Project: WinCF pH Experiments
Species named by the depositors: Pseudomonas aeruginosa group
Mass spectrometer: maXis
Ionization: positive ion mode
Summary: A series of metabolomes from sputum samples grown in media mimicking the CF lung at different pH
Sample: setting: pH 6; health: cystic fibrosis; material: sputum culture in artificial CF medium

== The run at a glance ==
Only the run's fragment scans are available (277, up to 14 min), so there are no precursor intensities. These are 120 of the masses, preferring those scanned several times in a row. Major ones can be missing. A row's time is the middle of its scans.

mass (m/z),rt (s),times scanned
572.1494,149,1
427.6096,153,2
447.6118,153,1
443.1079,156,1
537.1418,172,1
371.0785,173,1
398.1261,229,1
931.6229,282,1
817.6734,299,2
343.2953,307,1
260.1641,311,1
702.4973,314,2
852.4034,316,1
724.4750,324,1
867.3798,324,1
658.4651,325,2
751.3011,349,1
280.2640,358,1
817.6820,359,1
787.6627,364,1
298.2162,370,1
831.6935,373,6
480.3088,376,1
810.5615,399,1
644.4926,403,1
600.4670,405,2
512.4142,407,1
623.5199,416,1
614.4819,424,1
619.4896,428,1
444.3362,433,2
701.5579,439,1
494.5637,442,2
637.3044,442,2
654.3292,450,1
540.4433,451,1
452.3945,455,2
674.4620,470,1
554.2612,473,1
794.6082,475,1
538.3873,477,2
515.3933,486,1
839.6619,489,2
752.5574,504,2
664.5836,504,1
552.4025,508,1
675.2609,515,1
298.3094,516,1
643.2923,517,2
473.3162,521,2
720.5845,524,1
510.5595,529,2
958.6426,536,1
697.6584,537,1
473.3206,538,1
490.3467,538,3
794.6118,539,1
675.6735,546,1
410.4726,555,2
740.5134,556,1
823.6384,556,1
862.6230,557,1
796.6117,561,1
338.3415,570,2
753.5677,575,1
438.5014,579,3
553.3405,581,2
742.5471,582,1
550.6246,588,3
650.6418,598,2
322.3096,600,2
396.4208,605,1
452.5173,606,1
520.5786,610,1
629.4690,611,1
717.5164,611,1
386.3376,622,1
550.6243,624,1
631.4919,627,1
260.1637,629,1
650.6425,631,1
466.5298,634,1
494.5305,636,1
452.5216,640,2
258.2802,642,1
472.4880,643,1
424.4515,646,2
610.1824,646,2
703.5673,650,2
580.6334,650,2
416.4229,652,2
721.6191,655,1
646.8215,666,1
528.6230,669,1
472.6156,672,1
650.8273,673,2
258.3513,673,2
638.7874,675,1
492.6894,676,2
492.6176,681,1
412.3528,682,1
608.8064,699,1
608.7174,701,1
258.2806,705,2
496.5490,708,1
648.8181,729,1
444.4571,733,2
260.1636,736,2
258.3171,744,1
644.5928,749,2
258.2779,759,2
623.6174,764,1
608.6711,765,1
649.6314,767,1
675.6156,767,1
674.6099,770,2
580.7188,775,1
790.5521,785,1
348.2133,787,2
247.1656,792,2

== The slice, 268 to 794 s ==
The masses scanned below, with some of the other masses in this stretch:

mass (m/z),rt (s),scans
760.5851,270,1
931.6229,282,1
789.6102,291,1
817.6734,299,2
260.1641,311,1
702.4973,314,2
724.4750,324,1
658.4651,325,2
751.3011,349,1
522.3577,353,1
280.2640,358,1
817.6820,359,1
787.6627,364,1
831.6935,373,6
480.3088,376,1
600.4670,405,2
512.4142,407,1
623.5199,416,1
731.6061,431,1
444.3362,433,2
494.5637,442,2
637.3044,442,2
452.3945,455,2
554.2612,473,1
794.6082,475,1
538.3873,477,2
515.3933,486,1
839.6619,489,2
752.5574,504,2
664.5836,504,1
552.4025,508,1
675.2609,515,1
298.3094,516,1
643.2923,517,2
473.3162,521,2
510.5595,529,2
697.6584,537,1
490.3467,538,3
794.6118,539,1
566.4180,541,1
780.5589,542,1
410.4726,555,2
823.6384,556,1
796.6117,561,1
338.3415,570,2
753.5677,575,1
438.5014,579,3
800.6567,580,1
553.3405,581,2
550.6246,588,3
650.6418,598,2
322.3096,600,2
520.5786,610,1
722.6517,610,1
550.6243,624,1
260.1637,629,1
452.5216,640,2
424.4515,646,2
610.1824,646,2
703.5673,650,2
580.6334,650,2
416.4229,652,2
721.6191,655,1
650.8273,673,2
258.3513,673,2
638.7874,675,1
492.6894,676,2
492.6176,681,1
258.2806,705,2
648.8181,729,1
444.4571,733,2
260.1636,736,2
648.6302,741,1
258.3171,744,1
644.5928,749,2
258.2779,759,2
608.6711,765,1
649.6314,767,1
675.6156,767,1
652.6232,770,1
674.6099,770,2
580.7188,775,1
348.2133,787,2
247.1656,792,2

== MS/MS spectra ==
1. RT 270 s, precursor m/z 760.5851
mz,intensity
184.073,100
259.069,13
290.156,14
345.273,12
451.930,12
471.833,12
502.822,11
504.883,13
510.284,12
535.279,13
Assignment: phosphatidylcholine; PC 34:1; C42H82NO8P; [M+H]+.
Peak formulas, by exact mass:
  184.073 C5H15NO4P+

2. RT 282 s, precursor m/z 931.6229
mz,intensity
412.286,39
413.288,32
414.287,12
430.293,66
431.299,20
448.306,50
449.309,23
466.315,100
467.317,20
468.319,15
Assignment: The ion is C52H87N2O12+. Confidence 1.00. Class: Steroids and steroid derivatives.
Peak formulas, by exact mass:
  466.315 C26H44NO6+
  448.306 C26H42NO5+
  430.293 C26H40NO4+
  414.287 C22H40NO6+
  413.288 C23H41O6+
  412.286 C26H38NO3+

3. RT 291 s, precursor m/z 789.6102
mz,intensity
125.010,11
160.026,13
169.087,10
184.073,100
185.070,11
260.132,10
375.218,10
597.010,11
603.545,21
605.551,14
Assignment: Ion formula probably C43H86N2O8P+.
Peak formulas, by exact mass:
  185.070 C11H9N2O+
  184.073 C5H15NO4P+
  169.087 C12H11N+•

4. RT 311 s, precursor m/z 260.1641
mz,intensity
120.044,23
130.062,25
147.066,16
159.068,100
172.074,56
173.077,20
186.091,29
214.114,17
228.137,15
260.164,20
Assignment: C16H22NO2+; most likely C16H21NO2 as [M+H]+. No structure assigned.

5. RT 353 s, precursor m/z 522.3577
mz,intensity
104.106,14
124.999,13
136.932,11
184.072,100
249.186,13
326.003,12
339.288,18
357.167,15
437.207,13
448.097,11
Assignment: lysophosphatidylcholine; LPC 18:1; C26H52NO7P; [M+H]+.
Peak formulas, by exact mass:
  339.288 C21H39O3+
  249.186 C16H25O2+
  184.072 C5H15NO4P+
  124.999 C2H6O4P+

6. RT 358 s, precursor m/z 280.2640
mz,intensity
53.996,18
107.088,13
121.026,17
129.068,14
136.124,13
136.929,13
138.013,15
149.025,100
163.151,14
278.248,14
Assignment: Ion formula probably C18H34NO+. Much of the strong signal is not assigned to this ion.

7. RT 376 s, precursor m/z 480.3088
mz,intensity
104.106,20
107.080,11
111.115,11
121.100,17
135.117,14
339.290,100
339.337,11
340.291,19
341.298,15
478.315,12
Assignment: Lipid: LPE 18:1 (C23H46NO7P, [M+H]+).
Peak formulas, by exact mass:
  339.290 C21H39O3+
  135.117 C10H15+

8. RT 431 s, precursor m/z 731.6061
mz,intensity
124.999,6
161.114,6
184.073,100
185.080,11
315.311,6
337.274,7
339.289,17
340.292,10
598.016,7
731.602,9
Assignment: SM 36:1;O2, C41H83N2O6P, [M+H]+; sphingomyelin by its class-specific fragments.
Peak formulas, by exact mass:
  731.602 C41H84N2O6P+ precursor
  339.289 C21H39O3+
  184.073 C5H15NO4P+
  124.999 C2H6O4P+

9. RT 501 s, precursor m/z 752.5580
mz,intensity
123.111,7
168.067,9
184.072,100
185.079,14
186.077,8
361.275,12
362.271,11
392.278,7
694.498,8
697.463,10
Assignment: The ion is C43H79NO7P+. Confidence 0.98. Class: Glycerophospholipids.
Peak formulas, by exact mass:
  392.278 C23H38NO4+
  362.271 C22H36NO3+
  361.275 C23H37O3+
  184.072 C5H15NO4P+

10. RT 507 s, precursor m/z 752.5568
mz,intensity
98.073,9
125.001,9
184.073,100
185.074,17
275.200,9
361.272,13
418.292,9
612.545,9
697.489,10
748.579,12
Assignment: Ion formula probably C43H79NO7P+. Confidence 0.81. Class: Glycerophospholipids.
Peak formulas, by exact mass:
  612.545 C37H75NO3P+
  361.272 C23H37O3+
  275.200 C18H27O2+
  184.073 C5H15NO4P+

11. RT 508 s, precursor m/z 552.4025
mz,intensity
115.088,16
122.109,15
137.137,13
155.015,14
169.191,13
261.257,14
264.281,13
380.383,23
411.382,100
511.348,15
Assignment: The ion is C28H59NO7P+. Confidence 0.92. Class: Glycerophospholipids.
Peak formulas, by exact mass:
  411.382 C26H51O3+
  261.257 C19H33+

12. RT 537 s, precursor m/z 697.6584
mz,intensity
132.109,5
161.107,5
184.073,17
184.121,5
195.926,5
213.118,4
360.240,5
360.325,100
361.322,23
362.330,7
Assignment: Formula candidates: C46H85N2O2+, score 0.10. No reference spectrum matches.

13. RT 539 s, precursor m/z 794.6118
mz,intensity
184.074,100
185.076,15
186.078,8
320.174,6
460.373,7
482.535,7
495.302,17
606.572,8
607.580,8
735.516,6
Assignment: Tentatively the lipid PC O-38:5 (C46H84NO7P, [M+H]+). This scan alone may not settle the call. Confidence 0.68.
Peak formulas, by exact mass:
  607.580 C43H75O+
  184.074 C5H15NO4P+

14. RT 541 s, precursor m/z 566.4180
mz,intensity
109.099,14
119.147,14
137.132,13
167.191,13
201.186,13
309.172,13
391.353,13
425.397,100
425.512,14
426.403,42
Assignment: lysophosphatidylethanolamine; LPE 24:0; C29H60NO7P; [M+H]+.
Peak formulas, by exact mass:
  425.397 C27H53O3+
  137.132 C10H17+

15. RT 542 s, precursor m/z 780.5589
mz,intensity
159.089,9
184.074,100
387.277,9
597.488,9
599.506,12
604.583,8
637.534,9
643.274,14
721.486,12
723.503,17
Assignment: Ion formula probably C44H79NO8P+. This scan alone may not settle the call. Confidence 0.59.
Peak formulas, by exact mass:
  604.583 C43H74N+
  184.074 C5H15NO4P+

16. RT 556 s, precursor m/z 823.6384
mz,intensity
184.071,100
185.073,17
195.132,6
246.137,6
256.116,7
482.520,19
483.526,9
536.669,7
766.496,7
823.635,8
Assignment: Ion formula probably C48H89NO7P+. The selected precursor is its M+1 isotope peak.

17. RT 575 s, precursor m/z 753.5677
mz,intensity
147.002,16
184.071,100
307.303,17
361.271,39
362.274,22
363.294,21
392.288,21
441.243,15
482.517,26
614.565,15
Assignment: Formula: undetermined. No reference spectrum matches.

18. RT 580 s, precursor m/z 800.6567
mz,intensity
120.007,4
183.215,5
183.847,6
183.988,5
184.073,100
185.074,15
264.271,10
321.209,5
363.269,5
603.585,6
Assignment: [M+H]+ of PC O-38:2, C46H90NO7P (rule-based lipid annotation). Sum composition; the individual chains are not resolved.
Peak formulas, by exact mass:
  363.269 C26H35O+
  184.073 C5H15NO4P+

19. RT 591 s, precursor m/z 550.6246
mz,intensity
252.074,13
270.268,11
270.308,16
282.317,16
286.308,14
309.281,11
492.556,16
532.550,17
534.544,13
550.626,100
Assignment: Ion formula probably C38H80N+. This scan alone may not settle the call. Much of the strong signal is not assigned to this ion.

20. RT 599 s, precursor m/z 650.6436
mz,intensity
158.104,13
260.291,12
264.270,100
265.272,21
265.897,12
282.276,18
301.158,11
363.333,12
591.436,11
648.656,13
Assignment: ceramide; Cer 18:1;O2/24:0; C42H83NO3; [M+H]+.
Peak formulas, by exact mass:
  264.270 C18H34N+

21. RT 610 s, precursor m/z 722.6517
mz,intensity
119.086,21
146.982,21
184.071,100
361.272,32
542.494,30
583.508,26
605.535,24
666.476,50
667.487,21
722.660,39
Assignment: Low-mass fragments fit 119.086 C9H11+. Formula: undetermined. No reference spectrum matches.

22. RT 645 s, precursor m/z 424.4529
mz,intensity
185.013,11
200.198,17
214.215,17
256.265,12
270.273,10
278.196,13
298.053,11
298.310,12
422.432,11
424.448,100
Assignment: Ion formula probably C28H58NO+. This scan alone may not settle the call.

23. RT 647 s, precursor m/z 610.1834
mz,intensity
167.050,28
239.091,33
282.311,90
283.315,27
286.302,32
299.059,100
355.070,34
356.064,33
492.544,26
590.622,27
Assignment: Likely siloxane background ion. This scan alone may not settle the call. Confidence 0.92.

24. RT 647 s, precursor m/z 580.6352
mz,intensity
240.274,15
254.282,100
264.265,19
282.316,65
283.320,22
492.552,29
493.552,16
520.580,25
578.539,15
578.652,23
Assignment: Ion formula probably C39H82NO+. This scan alone may not settle the call.

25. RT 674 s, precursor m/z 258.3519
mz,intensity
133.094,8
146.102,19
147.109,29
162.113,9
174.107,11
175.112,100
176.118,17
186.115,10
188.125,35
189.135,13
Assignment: Formula: undetermined. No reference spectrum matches.

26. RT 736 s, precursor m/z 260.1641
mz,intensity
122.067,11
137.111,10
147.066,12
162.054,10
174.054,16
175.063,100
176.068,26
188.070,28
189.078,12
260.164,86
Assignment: C16H22NO2+; most likely C16H21NO2 as [M+H]+. No structure assigned. Confidence 0.94. Class: Quinolines and derivatives.
Peak formulas, by exact mass:
  260.164 C16H22NO2+ precursor
  189.078 C11H11NO2+•
  188.070 C11H10NO2+ loss of C5H12
  175.063 C10H9NO2+•
  174.054 C10H8NO2+ loss of C6H14
  162.054 C9H8NO2+ loss of C7H14
Chance of each structure for C16H21NO2 [M+H]+:
  2-heptyl-3-hydroxy-4(1H)-Quinolone, CCCCCCCc1nc2ccccc2c(O)c1O 37%
  none of these 63%

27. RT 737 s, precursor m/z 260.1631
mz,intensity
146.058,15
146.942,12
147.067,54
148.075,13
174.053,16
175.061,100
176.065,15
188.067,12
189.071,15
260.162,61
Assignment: Formula candidates: C16H22NO2+, score 0.15. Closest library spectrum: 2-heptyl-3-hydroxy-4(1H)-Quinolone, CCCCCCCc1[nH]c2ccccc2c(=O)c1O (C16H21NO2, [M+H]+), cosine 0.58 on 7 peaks; too weak to name it.

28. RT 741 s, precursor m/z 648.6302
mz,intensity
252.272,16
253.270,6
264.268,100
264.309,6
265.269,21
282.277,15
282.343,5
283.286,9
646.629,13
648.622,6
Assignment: ceramide; Cer 18:1;O2/24:1; C42H81NO3; [M+H]+.
Peak formulas, by exact mass:
  648.622 C42H82NO3+ precursor
  282.277 C18H36NO+
  264.268 C18H34N+

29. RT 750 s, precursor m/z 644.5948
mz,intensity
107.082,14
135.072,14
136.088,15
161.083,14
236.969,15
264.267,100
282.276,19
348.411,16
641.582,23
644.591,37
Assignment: Ion formula probably C40H79NNaO3+. This ion alone may not settle the call.

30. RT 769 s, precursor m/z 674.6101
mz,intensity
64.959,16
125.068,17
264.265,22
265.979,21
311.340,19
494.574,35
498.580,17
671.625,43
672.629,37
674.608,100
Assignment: Ion formula probably C41H81NNaO4+. This ion alone may not settle the call.

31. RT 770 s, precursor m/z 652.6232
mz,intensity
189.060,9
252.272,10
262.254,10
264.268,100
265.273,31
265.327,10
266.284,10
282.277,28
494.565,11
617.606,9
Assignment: Probably Cer 41:1;O3, C41H81NO4, as [M+H]+. Confidence 0.74.
Peak formulas, by exact mass:
  494.565 C34H72N+
  282.277 C18H36NO+
  266.284 C18H36N+
  264.268 C18H34N+
  262.254 C18H32N+

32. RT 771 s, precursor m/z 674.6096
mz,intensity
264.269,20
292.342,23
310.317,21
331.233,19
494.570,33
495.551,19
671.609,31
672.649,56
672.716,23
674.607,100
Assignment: Appears at about the same time as scan 31, and together they fit one molecule, C41H81NO4, as [M+H]+ there and [M+Na]+ here. That would make the ion C41H81NNaO4+.

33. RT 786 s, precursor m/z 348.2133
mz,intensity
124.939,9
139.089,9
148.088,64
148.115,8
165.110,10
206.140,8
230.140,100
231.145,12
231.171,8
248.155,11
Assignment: Formula candidates: C15H30N3O6+, score 0.17. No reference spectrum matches.

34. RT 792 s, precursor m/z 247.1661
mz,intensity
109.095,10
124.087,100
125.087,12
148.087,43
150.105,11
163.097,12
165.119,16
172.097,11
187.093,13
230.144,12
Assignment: The ion is C12H19N6+. Confidence 0.91.
Peak formulas, by exact mass:
  163.097 C8H11N4+ loss of C4H8N2
  148.087 C8H10N3+ loss of C4H9N3
  124.087 C6H10N3+

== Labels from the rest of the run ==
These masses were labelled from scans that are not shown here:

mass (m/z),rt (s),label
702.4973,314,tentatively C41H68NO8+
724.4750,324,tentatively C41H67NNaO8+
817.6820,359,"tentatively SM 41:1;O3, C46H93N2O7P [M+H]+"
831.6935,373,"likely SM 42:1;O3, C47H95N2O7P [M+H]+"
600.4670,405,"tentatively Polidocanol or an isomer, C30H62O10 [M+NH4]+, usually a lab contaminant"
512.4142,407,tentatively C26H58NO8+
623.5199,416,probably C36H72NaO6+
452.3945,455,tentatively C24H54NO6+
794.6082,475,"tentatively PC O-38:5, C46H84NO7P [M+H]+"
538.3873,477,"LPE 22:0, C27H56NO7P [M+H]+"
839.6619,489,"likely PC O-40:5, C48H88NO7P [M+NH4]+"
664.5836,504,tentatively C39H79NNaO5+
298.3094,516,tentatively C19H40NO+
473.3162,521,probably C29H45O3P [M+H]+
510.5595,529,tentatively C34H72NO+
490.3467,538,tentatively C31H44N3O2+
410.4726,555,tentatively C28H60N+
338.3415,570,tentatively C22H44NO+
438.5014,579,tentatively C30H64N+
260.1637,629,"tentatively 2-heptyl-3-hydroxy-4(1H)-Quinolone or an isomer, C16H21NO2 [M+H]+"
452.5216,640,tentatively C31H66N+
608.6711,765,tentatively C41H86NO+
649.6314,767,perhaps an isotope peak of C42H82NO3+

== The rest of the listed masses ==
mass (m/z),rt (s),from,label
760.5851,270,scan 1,"PC 34:1, C42H82NO8P [M+H]+"
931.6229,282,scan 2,C52H87N2O12+
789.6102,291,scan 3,tentatively C43H86N2O8P+
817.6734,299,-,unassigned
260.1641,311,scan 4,probably C16H21NO2 [M+H]+
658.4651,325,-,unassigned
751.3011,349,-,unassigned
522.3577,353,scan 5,"LPC 18:1, C26H52NO7P [M+H]+"
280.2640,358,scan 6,tentatively C18H34NO+ (the spectrum may be mixed)
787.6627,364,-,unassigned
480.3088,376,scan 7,"LPE 18:1, C23H46NO7P [M+H]+"
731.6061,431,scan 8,"SM 36:1;O2, C41H83N2O6P [M+H]+"
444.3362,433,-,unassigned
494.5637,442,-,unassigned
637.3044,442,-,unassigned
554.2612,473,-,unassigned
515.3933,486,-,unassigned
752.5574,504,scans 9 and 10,C43H79NO7P+
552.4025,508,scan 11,C28H59NO7P+
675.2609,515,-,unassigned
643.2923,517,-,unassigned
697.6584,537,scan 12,unassigned
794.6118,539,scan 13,"tentatively PC O-38:5, C46H84NO7P [M+H]+"
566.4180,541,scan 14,"LPE 24:0, C29H60NO7P [M+H]+"
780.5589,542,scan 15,tentatively C44H79NO8P+
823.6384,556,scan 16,perhaps an isotope peak of C48H89NO7P+
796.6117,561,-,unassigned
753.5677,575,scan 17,unassigned
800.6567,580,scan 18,"PC O-38:2, C46H90NO7P [M+H]+"
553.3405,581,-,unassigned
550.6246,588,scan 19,tentatively C38H80N+ (the spectrum may be mixed)
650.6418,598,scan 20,"Cer 18:1;O2/24:0, C42H83NO3 [M+H]+"
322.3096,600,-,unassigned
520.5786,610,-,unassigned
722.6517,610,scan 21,unassigned
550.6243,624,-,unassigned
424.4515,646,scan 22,tentatively C28H58NO+
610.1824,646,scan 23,probably a siloxane background ion
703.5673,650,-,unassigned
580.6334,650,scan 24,tentatively C39H82NO+
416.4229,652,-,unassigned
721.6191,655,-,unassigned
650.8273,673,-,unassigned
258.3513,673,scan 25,unassigned
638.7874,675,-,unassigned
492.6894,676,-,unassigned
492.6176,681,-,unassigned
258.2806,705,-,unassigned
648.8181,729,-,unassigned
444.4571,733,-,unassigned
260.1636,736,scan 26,probably C16H21NO2 [M+H]+
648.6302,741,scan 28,"Cer 18:1;O2/24:1, C42H81NO3 [M+H]+"
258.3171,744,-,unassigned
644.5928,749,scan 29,tentatively C40H79NNaO3+
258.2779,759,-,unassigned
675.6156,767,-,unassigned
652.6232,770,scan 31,"likely Cer 41:1;O3, C41H81NO4 [M+H]+"
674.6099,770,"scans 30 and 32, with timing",probably [M+Na]+ of the molecule that gives 652.6232 (likely Cer 41:1;O3)
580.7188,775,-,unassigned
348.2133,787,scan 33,unassigned
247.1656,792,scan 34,C12H19N6+

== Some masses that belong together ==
- At 770 s, 2 masses probably come from one molecule, likely Cer 41:1;O3 (C41H81NO4): 652.6232 [M+H]+ and 674.6099 [M+Na]+.